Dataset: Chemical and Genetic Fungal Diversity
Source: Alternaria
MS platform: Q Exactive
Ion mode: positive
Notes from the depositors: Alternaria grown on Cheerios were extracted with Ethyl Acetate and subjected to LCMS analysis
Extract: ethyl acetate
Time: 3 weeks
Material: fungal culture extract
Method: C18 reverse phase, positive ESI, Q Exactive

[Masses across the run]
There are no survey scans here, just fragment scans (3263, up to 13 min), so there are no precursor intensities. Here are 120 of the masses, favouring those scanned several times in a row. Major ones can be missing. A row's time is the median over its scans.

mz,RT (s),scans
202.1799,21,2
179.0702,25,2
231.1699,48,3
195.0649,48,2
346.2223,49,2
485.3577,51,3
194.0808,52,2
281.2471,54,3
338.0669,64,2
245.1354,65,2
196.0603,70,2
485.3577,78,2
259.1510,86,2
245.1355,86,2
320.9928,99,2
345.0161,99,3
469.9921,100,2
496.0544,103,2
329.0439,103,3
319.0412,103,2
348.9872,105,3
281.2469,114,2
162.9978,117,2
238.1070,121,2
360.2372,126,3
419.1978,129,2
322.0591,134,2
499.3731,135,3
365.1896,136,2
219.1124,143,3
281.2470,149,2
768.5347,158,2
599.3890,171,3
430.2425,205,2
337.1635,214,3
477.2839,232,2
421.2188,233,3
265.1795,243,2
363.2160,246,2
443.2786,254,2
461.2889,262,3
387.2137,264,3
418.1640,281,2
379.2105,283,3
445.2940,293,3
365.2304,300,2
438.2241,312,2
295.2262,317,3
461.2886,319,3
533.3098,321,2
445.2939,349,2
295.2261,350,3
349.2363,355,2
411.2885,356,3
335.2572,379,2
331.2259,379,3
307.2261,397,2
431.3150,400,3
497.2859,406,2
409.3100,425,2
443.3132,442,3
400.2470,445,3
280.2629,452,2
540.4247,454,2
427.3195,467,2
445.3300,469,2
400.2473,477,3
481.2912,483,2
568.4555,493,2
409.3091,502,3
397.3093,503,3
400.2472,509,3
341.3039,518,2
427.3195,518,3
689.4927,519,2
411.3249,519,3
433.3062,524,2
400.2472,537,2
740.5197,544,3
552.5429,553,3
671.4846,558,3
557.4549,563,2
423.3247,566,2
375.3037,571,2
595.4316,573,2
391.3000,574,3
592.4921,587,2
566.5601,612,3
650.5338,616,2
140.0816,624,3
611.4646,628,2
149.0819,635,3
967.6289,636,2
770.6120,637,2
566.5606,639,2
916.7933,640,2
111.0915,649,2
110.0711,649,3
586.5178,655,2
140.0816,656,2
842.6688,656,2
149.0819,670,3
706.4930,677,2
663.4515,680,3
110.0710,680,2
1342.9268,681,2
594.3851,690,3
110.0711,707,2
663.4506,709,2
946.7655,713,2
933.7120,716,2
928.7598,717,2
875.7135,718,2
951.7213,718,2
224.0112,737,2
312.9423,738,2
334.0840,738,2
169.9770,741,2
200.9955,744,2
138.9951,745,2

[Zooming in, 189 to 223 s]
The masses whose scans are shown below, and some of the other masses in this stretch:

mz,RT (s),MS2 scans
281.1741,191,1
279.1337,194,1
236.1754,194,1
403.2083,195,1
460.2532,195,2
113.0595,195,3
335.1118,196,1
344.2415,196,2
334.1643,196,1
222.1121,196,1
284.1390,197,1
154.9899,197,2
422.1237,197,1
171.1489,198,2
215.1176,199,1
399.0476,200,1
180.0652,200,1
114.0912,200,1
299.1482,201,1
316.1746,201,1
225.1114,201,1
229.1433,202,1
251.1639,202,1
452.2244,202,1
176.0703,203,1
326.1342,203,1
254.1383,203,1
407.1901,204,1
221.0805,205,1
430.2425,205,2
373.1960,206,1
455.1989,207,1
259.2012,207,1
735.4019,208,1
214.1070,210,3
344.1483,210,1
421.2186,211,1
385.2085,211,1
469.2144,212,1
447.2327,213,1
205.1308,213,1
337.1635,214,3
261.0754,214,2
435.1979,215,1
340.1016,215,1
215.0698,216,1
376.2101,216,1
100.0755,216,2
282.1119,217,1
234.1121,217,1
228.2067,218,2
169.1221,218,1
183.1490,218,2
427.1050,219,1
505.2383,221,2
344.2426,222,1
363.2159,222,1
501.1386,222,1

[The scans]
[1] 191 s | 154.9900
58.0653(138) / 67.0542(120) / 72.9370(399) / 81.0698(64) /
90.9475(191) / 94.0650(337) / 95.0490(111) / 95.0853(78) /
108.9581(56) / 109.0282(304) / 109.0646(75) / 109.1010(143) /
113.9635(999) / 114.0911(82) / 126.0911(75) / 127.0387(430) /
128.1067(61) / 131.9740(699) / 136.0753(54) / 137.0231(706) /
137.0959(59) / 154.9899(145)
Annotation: Probably not a sample metabolite as such: iron adduct ion, FeC4H7N2O+.

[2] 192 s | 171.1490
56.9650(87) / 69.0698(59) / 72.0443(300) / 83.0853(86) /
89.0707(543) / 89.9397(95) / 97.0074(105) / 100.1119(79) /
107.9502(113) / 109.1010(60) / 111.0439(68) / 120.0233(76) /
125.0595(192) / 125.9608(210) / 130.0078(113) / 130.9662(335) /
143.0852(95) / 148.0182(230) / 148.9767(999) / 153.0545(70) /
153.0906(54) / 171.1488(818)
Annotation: Ion formula probably C9H19N2O+. Some main peaks are unassigned, so the spectrum may be mixed.

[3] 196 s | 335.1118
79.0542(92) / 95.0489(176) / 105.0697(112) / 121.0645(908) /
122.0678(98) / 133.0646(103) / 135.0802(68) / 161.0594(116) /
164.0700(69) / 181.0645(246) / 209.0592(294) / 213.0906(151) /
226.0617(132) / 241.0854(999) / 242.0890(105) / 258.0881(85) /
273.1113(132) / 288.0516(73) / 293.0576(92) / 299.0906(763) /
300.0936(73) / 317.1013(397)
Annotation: Ion C17H19O7+, likely [M+H]+ of C17H18O7; structure open.
Peak assignments:
- 79.0542: C6H7+
- 95.0489: C6H7O+
- 105.0697: C8H9+
- 121.0645: C8H9O+
- 133.0646: C9H9O+
- 135.0802: C9H11O+
- 161.0594: C10H9O2+
- 181.0645: C13H9O+
- 209.0592: C14H9O2+
- 213.0906: C14H13O2+
- 226.0617: C14H10O3+•
- 241.0854: C15H13O3+ loss of C2H6O4
- 273.1113: C16H17O4+ loss of CH2O3
- 299.0906: C17H15O5+ loss of 2 H2O
- 317.1013: C17H17O6+ loss of H2O

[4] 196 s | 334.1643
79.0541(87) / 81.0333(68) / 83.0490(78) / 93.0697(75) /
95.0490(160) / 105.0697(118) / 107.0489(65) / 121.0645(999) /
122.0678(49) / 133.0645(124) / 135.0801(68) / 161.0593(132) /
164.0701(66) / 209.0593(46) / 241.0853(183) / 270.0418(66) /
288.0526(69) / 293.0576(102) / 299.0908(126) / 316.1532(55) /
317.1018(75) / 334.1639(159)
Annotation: The ion is C18H24NO5+.
Peak assignments:
- 79.0541: C6H7+
- 81.0333: C5H5O+
- 83.0490: C5H7O+
- 93.0697: C7H9+
- 95.0490: C6H7O+
- 105.0697: C8H9+
- 107.0489: C7H7O+
- 121.0645: C8H9O+
- 133.0645: C9H9O+
- 135.0801: C9H11O+
- 161.0593: C10H9O2+
- 164.0701: C9H10NO2+
- 241.0853: C15H13O3+
- 316.1532: C18H22NO4+ loss of H2O
- 334.1639: precursor

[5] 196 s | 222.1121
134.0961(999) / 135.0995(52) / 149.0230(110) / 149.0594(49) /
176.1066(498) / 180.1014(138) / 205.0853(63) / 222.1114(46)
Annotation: The ion is C12H16NO3+.
Peak assignments:
- 134.0961: C9H12N+ loss of C3H4O3
- 149.0230: C8H5O3+ loss of C4H11N
- 149.0594: C9H9O2+ loss of C3H7NO
- 176.1066: C11H14NO+ loss of CH2O2
- 180.1014: C10H14NO2+ loss of C2H2O
- 205.0853: C12H13O3+ loss of NH3
- 222.1114: precursor

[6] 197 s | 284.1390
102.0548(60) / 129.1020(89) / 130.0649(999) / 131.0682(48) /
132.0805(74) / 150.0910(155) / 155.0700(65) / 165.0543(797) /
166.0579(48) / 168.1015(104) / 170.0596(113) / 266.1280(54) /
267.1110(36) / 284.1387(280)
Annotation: [M+H]+ of C16H17N3O2: cyclo(L-Trp-L-Pro), O=C1NC(Cc2c[nH]c3ccccc23)C(=O)N2CCCC12, or an isomer much like it.
Peak assignments:
- 102.0548: C4H8NO2+
- 129.1020: C6H13N2O+
- 130.0649: C9H8N+
- 132.0805: C9H10N+
- 150.0910: C9H12NO+
- 168.1015: C9H14NO2+
- 170.0596: C11H8NO+
- 266.1280: C16H16N3O+ loss of H2O
- 284.1387: precursor

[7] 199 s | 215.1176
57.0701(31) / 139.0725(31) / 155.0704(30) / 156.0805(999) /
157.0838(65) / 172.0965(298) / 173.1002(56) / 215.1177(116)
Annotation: Ion C13H15N2O+, likely [M+H]+ of C13H14N2O; structure open.
Ranked candidates for C13H14N2O [M+H]+:
- CC(=O)N1CCc2[nH]c3ccccc3c2C1 (0.10)
- not listed (0.90)
Peak assignments:
- 156.0805: C11H10N+ loss of C2H5NO
- 215.1177: precursor

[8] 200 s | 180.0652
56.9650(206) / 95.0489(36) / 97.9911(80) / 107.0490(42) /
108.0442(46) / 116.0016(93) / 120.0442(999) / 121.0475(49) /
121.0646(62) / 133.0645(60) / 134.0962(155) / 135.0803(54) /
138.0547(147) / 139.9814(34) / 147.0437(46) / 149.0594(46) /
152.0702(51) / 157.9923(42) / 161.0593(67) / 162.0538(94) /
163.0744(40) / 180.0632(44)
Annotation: Ion C9H10NO3+, likely [M+H]+ of C9H9NO3; structure open.
Ranked candidates for C9H9NO3 [M+H]+:
- N-Acetylanthranilic acid, CC(=O)Nc1ccccc1C(=O)O (0.52)
- 1-(3-hydroxy-3H-2,1-benzoxazol-1-yl)ethanone, CC(=O)N1OC(O)c2ccccc21 (0.07)
- not listed (0.41)
Peak assignments:
- 107.0490: C7H7O+ loss of C2H3NO2
- 108.0442: C6H6NO+ loss of C3H4O2
- 120.0442: C7H6NO+ loss of C2H4O2
- 121.0646: C8H9O+ loss of CHNO2
- 138.0547: C7H8NO2+ loss of C2H2O
- 152.0702: C8H10NO2+ loss of CO
- 162.0538: C9H8NO2+ loss of H2O
- 180.0632: precursor

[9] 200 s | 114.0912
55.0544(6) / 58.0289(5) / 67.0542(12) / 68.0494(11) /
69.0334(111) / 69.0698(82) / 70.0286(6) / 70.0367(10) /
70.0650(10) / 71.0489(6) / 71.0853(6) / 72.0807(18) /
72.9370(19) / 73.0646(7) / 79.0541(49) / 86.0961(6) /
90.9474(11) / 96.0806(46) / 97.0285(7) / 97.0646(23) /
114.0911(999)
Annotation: The ion is C6H12NO+.
Peak assignments:
- 55.0544: C4H7+ loss of C2H5NO
- 58.0289: C2H4NO+ loss of C4H8
- 67.0542: C5H7+ loss of CH5NO
- 68.0494: C4H6N+ loss of C2H6O
- 69.0334: C4H5O+ loss of C2H7N
- 69.0698: C5H9+ loss of CH3NO
- 70.0286: C3H4NO+ loss of C3H8
- 70.0650: C4H8N+ loss of C2H4O
- 71.0489: C4H7O+ loss of C2H5N
- 71.0853: C5H11+ loss of HNCO
- 72.0807: C4H10N+ loss of C2H2O
- 73.0646: C4H9O+ loss of C2H3N
- 79.0541: C6H7+ loss of H2O + NH3
- 86.0961: C5H12N+ loss of CO
- 96.0806: C6H10N+ loss of H2O
- 97.0646: C6H9O+ loss of NH3
- 114.0911: precursor

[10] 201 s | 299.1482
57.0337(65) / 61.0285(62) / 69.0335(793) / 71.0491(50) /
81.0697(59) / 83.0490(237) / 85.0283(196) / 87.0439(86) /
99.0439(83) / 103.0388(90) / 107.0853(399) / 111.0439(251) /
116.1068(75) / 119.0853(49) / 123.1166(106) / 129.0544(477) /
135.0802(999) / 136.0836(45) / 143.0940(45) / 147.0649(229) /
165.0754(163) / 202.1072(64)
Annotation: Ion C15H23O6+, likely [M+H]+ of C15H22O6; structure open.
Ranked candidates for C15H22O6 [M+H]+:
- Cc1ccc(C2OCC(O)C(C(O)C(O)CO)O2)cc1C (0.14)
- Cc1ccc(C2OC(CO)C(O)C(C(O)CO)O2)cc1C (0.11)
- Cc1ccc(C2OCC(O)C(C(O)C(O)CO)O2)c(C)c1 (0.05)
- not listed (0.70)
Peak assignments:
- 57.0337: C3H5O+
- 61.0285: C2H5O2+
- 69.0335: C4H5O+
- 71.0491: C4H7O+
- 81.0697: C6H9+
- 83.0490: C5H7O+
- 85.0283: C4H5O2+
- 87.0439: C4H7O2+
- 99.0439: C5H7O2+
- 103.0388: C4H7O3+
- 107.0853: C8H11+
- 111.0439: C6H7O2+
- 119.0853: C9H11+
- 123.1166: C9H15+
- 129.0544: C6H9O3+
- 135.0802: C9H11O+
- 147.0649: C6H11O4+
- 165.0754: C6H13O5+

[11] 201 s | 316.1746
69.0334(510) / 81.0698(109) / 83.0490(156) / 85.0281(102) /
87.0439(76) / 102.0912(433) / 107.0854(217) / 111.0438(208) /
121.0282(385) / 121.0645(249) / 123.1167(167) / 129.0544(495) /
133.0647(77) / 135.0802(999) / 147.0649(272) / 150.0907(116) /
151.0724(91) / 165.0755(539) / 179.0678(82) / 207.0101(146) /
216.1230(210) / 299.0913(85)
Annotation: Elutes with scan 10, and the two masses fit one molecule, C15H22O6, as [M+H]+ there and [M+NH4]+ here. The ion is then C15H26NO6+.
Peak assignments:
- 69.0334: C4H5O+
- 81.0698: C6H9+
- 83.0490: C5H7O+
- 85.0281: C4H5O2+
- 87.0439: C4H7O2+
- 107.0854: C8H11+
- 111.0438: C6H7O2+
- 121.0282: C7H5O2+
- 121.0645: C8H9O+
- 123.1167: C9H15+
- 129.0544: C6H9O3+
- 133.0647: C9H9O+
- 135.0802: C9H11O+
- 147.0649: C6H11O4+
- 150.0907: C9H12NO+
- 165.0755: C6H13O5+
- 216.1230: C10H18NO4+

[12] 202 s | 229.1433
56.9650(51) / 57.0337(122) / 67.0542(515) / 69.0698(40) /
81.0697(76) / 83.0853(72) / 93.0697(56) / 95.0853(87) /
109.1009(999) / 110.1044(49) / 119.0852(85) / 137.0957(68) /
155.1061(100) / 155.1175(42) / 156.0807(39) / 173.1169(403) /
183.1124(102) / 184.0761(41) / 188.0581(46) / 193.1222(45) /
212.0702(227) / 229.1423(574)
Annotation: Ion C12H21O4+, likely [M+H]+ of C12H20O4; structure open.
Peak assignments:
- 57.0337: C3H5O+
- 67.0542: C5H7+
- 81.0697: C6H9+
- 83.0853: C6H11+
- 93.0697: C7H9+
- 95.0853: C7H11+
- 109.1009: C8H13+
- 119.0852: C9H11+
- 137.0957: C9H13O+ loss of C3H8O3
- 155.1061: C9H15O2+ loss of C3H6O2
- 173.1169: C9H17O3+ loss of C3H4O
- 193.1222: C12H17O2+ loss of 2 H2O
- 229.1423: precursor

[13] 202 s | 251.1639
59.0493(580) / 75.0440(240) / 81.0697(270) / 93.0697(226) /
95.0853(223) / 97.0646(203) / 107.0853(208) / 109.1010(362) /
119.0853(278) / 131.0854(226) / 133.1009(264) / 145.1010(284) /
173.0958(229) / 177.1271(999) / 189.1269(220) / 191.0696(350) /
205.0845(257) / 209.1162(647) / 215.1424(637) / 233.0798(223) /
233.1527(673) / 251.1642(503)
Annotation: The ion is C15H23O3+.
Peak assignments:
- 59.0493: C3H7O+
- 75.0440: C3H7O2+
- 81.0697: C6H9+
- 93.0697: C7H9+
- 95.0853: C7H11+
- 97.0646: C6H9O+
- 107.0853: C8H11+
- 109.1010: C8H13+
- 119.0853: C9H11+
- 131.0854: C10H11+
- 133.1009: C10H13+
- 145.1010: C11H13+
- 173.0958: C12H13O+
- 177.1271: C12H17O+ loss of C3H6O2
- 189.1269: C13H17O+ loss of C2H6O2
- 209.1162: C12H17O3+ loss of C3H6
- 215.1424: C15H19O+ loss of 2 H2O
- 233.1527: C15H21O2+ loss of H2O
- 251.1642: precursor

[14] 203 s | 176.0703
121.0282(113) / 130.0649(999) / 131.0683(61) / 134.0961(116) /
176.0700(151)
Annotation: The ion is C10H10NO2+. Likely class: Indoles and derivatives.
Peak assignments:
- 121.0282: C7H5O2+ loss of C3H5N
- 130.0649: C9H8N+ loss of CH2O2
- 176.0700: precursor

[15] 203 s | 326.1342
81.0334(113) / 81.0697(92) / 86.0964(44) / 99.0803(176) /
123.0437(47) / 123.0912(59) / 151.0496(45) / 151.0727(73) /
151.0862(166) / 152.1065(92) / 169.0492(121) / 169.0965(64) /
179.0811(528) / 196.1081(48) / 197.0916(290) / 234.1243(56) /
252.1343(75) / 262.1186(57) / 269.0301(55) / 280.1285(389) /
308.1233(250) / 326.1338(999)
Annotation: Ion C14H20N3O6+, likely [M+H]+ of C14H19N3O6; structure open.
Peak assignments:
- 81.0334: C5H5O+
- 81.0697: C6H9+
- 86.0964: C5H12N+
- 99.0803: C6H11O+
- 123.0437: C7H7O2+
- 123.0912: C7H11N2+
- 151.0496: C7H7N2O2+
- 151.0862: C8H11N2O+
- 152.1065: C9H14NO+
- 169.0492: C8H9O4+
- 169.0965: C8H13N2O2+
- 179.0811: C9H11N2O2+
- 196.1081: C9H14N3O2+
- 197.0916: C9H13N2O3+
- 252.1343: C12H18N3O3+ loss of C2H2O3
- 262.1186: C13H16N3O3+ loss of CH2O2 + H2O
- 280.1285: C13H18N3O4+ loss of CH2O2
- 308.1233: C14H18N3O5+ loss of H2O
- 326.1338: precursor

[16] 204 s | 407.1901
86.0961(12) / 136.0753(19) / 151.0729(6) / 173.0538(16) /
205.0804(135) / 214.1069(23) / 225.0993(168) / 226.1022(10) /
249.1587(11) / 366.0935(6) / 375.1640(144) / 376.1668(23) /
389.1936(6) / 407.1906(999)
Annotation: Mass differences fit CH4O to 375.1640. Low-mass fragments fit 136.0753 C8H10NO+, 86.0961 C5H12N+.

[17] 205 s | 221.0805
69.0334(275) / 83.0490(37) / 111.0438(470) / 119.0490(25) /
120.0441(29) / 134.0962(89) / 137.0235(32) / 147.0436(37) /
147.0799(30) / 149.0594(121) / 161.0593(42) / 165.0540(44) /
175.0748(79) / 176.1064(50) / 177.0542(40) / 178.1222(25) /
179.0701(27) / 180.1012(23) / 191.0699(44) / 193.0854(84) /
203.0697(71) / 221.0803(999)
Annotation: The ion is C12H13O4+.
Peak assignments:
- 69.0334: C4H5O+
- 83.0490: C5H7O+
- 111.0438: C6H7O2+
- 119.0490: C8H7O+
- 137.0235: C7H5O3+ loss of C5H8O
- 147.0436: C9H7O2+ loss of C3H6O2
- 147.0799: C10H11O+ loss of C2H2O3
- 149.0594: C9H9O2+ loss of C3H4O2
- 161.0593: C10H9O2+ loss of C2H4O2
- 165.0540: C9H9O3+ loss of C3H4O
- 175.0748: C11H11O2+ loss of CH2O2
- 177.0542: C10H9O3+ loss of C2H4O
- 179.0701: C10H11O3+ loss of C2H2O
- 191.0699: C11H11O3+ loss of CH2O
- 193.0854: C11H13O3+ loss of CO
- 203.0697: C12H11O3+ loss of H2O
- 221.0803: precursor

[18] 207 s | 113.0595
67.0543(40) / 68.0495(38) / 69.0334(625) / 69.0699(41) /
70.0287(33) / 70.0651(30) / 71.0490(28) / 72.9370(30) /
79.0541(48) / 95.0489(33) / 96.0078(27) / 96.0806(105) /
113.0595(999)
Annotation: Tentatively (Hydroxyethyl)methacrylate, C=C(C)C(=O)OCCO (C6H10O3, [M+H-H2O]+).
Ranked candidates for C6H10O3 [M+H-H2O]+:
- (Hydroxyethyl)methacrylate, C=C(C)C(=O)OCCO (0.67)
- not listed (0.33)
Peak assignments:
- 67.0543: C5H7+ loss of CH2O2
- 69.0334: C4H5O+ loss of C2H4O
- 69.0699: C5H9+ loss of CO2
- 71.0490: C4H7O+ loss of C2H2O
- 95.0489: C6H7O+ loss of H2O
- 113.0595: precursor

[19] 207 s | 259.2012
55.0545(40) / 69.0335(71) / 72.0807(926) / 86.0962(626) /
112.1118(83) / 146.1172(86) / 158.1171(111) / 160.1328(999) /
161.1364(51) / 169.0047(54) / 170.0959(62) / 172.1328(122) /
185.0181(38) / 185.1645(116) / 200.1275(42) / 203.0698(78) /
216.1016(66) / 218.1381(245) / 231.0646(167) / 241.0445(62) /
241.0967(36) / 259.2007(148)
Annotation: Ion C13H27N2O3+, likely [M+H]+ of C13H26N2O3; structure open.
Ranked candidates for C13H26N2O3 [M+H]+:
- CCOC(=O)C(NC(=O)C(N)C(C)C)C(C)CC (in silico) (0.13)
- not listed (0.87)
Peak assignments:
- 55.0545: C4H7+
- 69.0335: C4H5O+
- 72.0807: C4H10N+
- 86.0962: C5H12N+
- 112.1118: C7H14N+
- 146.1172: C7H16NO2+
- 158.1171: C8H16NO2+
- 160.1328: C8H18NO2+ loss of C5H9NO
- 172.1328: C9H18NO2+ loss of C4H9NO
- 185.1645: C10H21N2O+ loss of C3H6O2
- 200.1275: C10H18NO3+ loss of C3H9N
- 259.2007: precursor

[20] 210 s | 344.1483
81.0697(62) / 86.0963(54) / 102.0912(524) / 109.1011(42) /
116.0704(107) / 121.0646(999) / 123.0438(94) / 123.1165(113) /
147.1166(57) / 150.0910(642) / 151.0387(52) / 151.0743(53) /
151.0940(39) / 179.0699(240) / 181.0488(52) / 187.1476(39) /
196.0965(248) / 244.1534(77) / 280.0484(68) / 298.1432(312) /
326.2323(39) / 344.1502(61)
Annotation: Ion C19H22NO5+, likely [M+H]+ of C19H21NO5; structure open.
Ranked candidates for C19H21NO5 [M+H]+:
- COc1ccc(CC(NC(=O)CCc2ccc(O)cc2)C(=O)O)cc1 (0.10)
- COc1ccc(CC(=O)NC(Cc2ccc(OC)cc2)C(=O)O)cc1 (in silico) (0.05)
- not listed (0.85)
Peak assignments:
- 81.0697: C6H9+
- 86.0963: C5H12N+
- 102.0912: C5H12NO+
- 109.1011: C8H13+
- 116.0704: C5H10NO2+
- 121.0646: C8H9O+
- 123.0438: C7H7O2+
- 123.1165: C9H15+
- 147.1166: C11H15+
- 150.0910: C9H12NO+
- 151.0387: C8H7O3+
- 151.0743: C9H11O2+
- 179.0699: C10H11O3+
- 181.0488: C9H9O4+
- 196.0965: C10H14NO3+
- 298.1432: C18H20NO3+ loss of CH2O2
- 344.1502: precursor

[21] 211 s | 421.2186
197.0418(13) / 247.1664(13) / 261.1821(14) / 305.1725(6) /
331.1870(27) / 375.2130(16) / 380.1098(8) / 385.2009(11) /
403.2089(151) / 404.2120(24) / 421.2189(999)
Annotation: Ion C21H34NaO7+, likely [M+Na]+ of C21H34O7; structure open.
Peak assignments:
- 197.0418: C7H10NaO5+
- 247.1664: C14H24NaO2+
- 261.1821: C15H26NaO2+
- 331.1870: C18H28NaO4+ loss of C3H6O3
- 375.2130: C20H32NaO5+ loss of CH2O2
- 403.2089: C21H32NaO6+ loss of H2O
- 421.2189: precursor

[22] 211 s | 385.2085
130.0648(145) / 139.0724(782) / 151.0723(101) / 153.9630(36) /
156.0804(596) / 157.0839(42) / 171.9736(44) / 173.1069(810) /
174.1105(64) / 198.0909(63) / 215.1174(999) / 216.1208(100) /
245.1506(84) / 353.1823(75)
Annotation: Low-mass fragments fit 173.1069 C11H13N2+, 156.0804 C11H10N+, 130.0648 C9H8N+. Ranked ion formulas (unconfirmed): C18H25N8O2+ 0.10.

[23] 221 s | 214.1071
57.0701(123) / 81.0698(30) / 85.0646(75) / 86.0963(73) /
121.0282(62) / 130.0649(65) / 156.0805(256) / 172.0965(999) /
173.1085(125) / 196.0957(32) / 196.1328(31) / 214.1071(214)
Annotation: Ion C10H16NO4+, likely [M+H]+ of C10H15NO4; structure open.
Peak assignments:
- 57.0701: C4H9+
- 85.0646: C5H9O+
- 86.0963: C5H12N+
- 121.0282: C7H5O2+
- 130.0649: C9H8N+
- 172.0965: C8H14NO3+ loss of C2H2O
- 214.1071: precursor

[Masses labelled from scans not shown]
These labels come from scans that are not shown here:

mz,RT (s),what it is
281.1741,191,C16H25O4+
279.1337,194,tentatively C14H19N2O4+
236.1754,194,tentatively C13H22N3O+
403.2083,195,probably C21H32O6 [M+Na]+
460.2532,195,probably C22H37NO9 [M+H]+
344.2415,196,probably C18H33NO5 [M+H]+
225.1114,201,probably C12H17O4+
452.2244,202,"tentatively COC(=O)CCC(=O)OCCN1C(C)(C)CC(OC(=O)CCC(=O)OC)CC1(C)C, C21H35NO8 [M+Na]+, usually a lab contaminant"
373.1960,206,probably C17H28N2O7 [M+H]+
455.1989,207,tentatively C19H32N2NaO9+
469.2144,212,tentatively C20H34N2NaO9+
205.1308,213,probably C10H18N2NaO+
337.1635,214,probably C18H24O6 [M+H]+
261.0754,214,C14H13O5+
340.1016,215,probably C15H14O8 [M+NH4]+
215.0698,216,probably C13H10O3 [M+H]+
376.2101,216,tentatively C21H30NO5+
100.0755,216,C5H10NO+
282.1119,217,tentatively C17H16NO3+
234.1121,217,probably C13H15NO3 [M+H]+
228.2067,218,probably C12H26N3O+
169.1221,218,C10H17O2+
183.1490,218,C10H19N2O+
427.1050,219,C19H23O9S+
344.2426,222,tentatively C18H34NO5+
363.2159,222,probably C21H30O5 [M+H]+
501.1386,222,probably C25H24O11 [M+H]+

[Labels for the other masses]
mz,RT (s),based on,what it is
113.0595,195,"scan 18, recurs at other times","tentatively (Hydroxyethyl)methacrylate, C6H10O3 [M+H-H2O]+, usually a lab contaminant (perhaps background, or a peak's tail)"
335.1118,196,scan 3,probably C17H18O7 [M+H]+
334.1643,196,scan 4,C18H24NO5+
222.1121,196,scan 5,C12H16NO3+
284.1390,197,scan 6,"cyclo(L-Trp-L-Pro) or an isomer, C16H17N3O2 [M+H]+"
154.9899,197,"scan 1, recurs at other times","probably an iron adduct ion (perhaps background, or a peak's tail)"
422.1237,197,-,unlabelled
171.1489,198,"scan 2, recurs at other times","tentatively C9H19N2O+ (the spectrum may be mixed) (perhaps background, or a peak's tail)"
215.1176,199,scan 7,probably C13H14N2O [M+H]+
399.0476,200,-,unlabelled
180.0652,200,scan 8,probably C9H9NO3 [M+H]+
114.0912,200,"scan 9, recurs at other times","C6H12NO+ (perhaps background, or a peak's tail)"
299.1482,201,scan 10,probably C15H22O6 [M+H]+
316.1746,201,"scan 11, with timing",probably [M+NH4]+ of the molecule that gives 299.1482 (C15H22O6)
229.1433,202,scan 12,probably C12H20O4 [M+H]+
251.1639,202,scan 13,C15H23O3+
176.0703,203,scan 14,C10H10NO2+
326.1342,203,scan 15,probably C14H19N3O6 [M+H]+
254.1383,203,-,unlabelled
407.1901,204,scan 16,unlabelled
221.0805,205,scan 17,C12H13O4+
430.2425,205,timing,"probably [M+H]+ of the molecule that gives 452.2244 (C21H35NO8), usually a lab contaminant"
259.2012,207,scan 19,probably C13H26N2O3 [M+H]+
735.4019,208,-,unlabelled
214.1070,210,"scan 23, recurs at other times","probably C10H15NO4 [M+H]+ (perhaps background, or a peak's tail)"
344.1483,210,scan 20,probably C19H21NO5 [M+H]+
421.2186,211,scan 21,probably C21H34O7 [M+Na]+
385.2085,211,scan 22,unlabelled
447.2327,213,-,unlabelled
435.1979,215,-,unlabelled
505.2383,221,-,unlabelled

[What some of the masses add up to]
- At 201 s, 2 masses probably come from one molecule, C15H22O6: 299.1482 [M+H]+ and 316.1746 [M+NH4]+.
- At 202 s, 2 masses probably come from one molecule, tentatively COC(=O)CCC(=O)OCCN1C(C)(C)CC(OC(=O)CCC(=O)OC)CC1(C)C (C21H35NO8), usually a lab contaminant: 452.2244 [M+Na]+ and 430.2425 [M+H]+.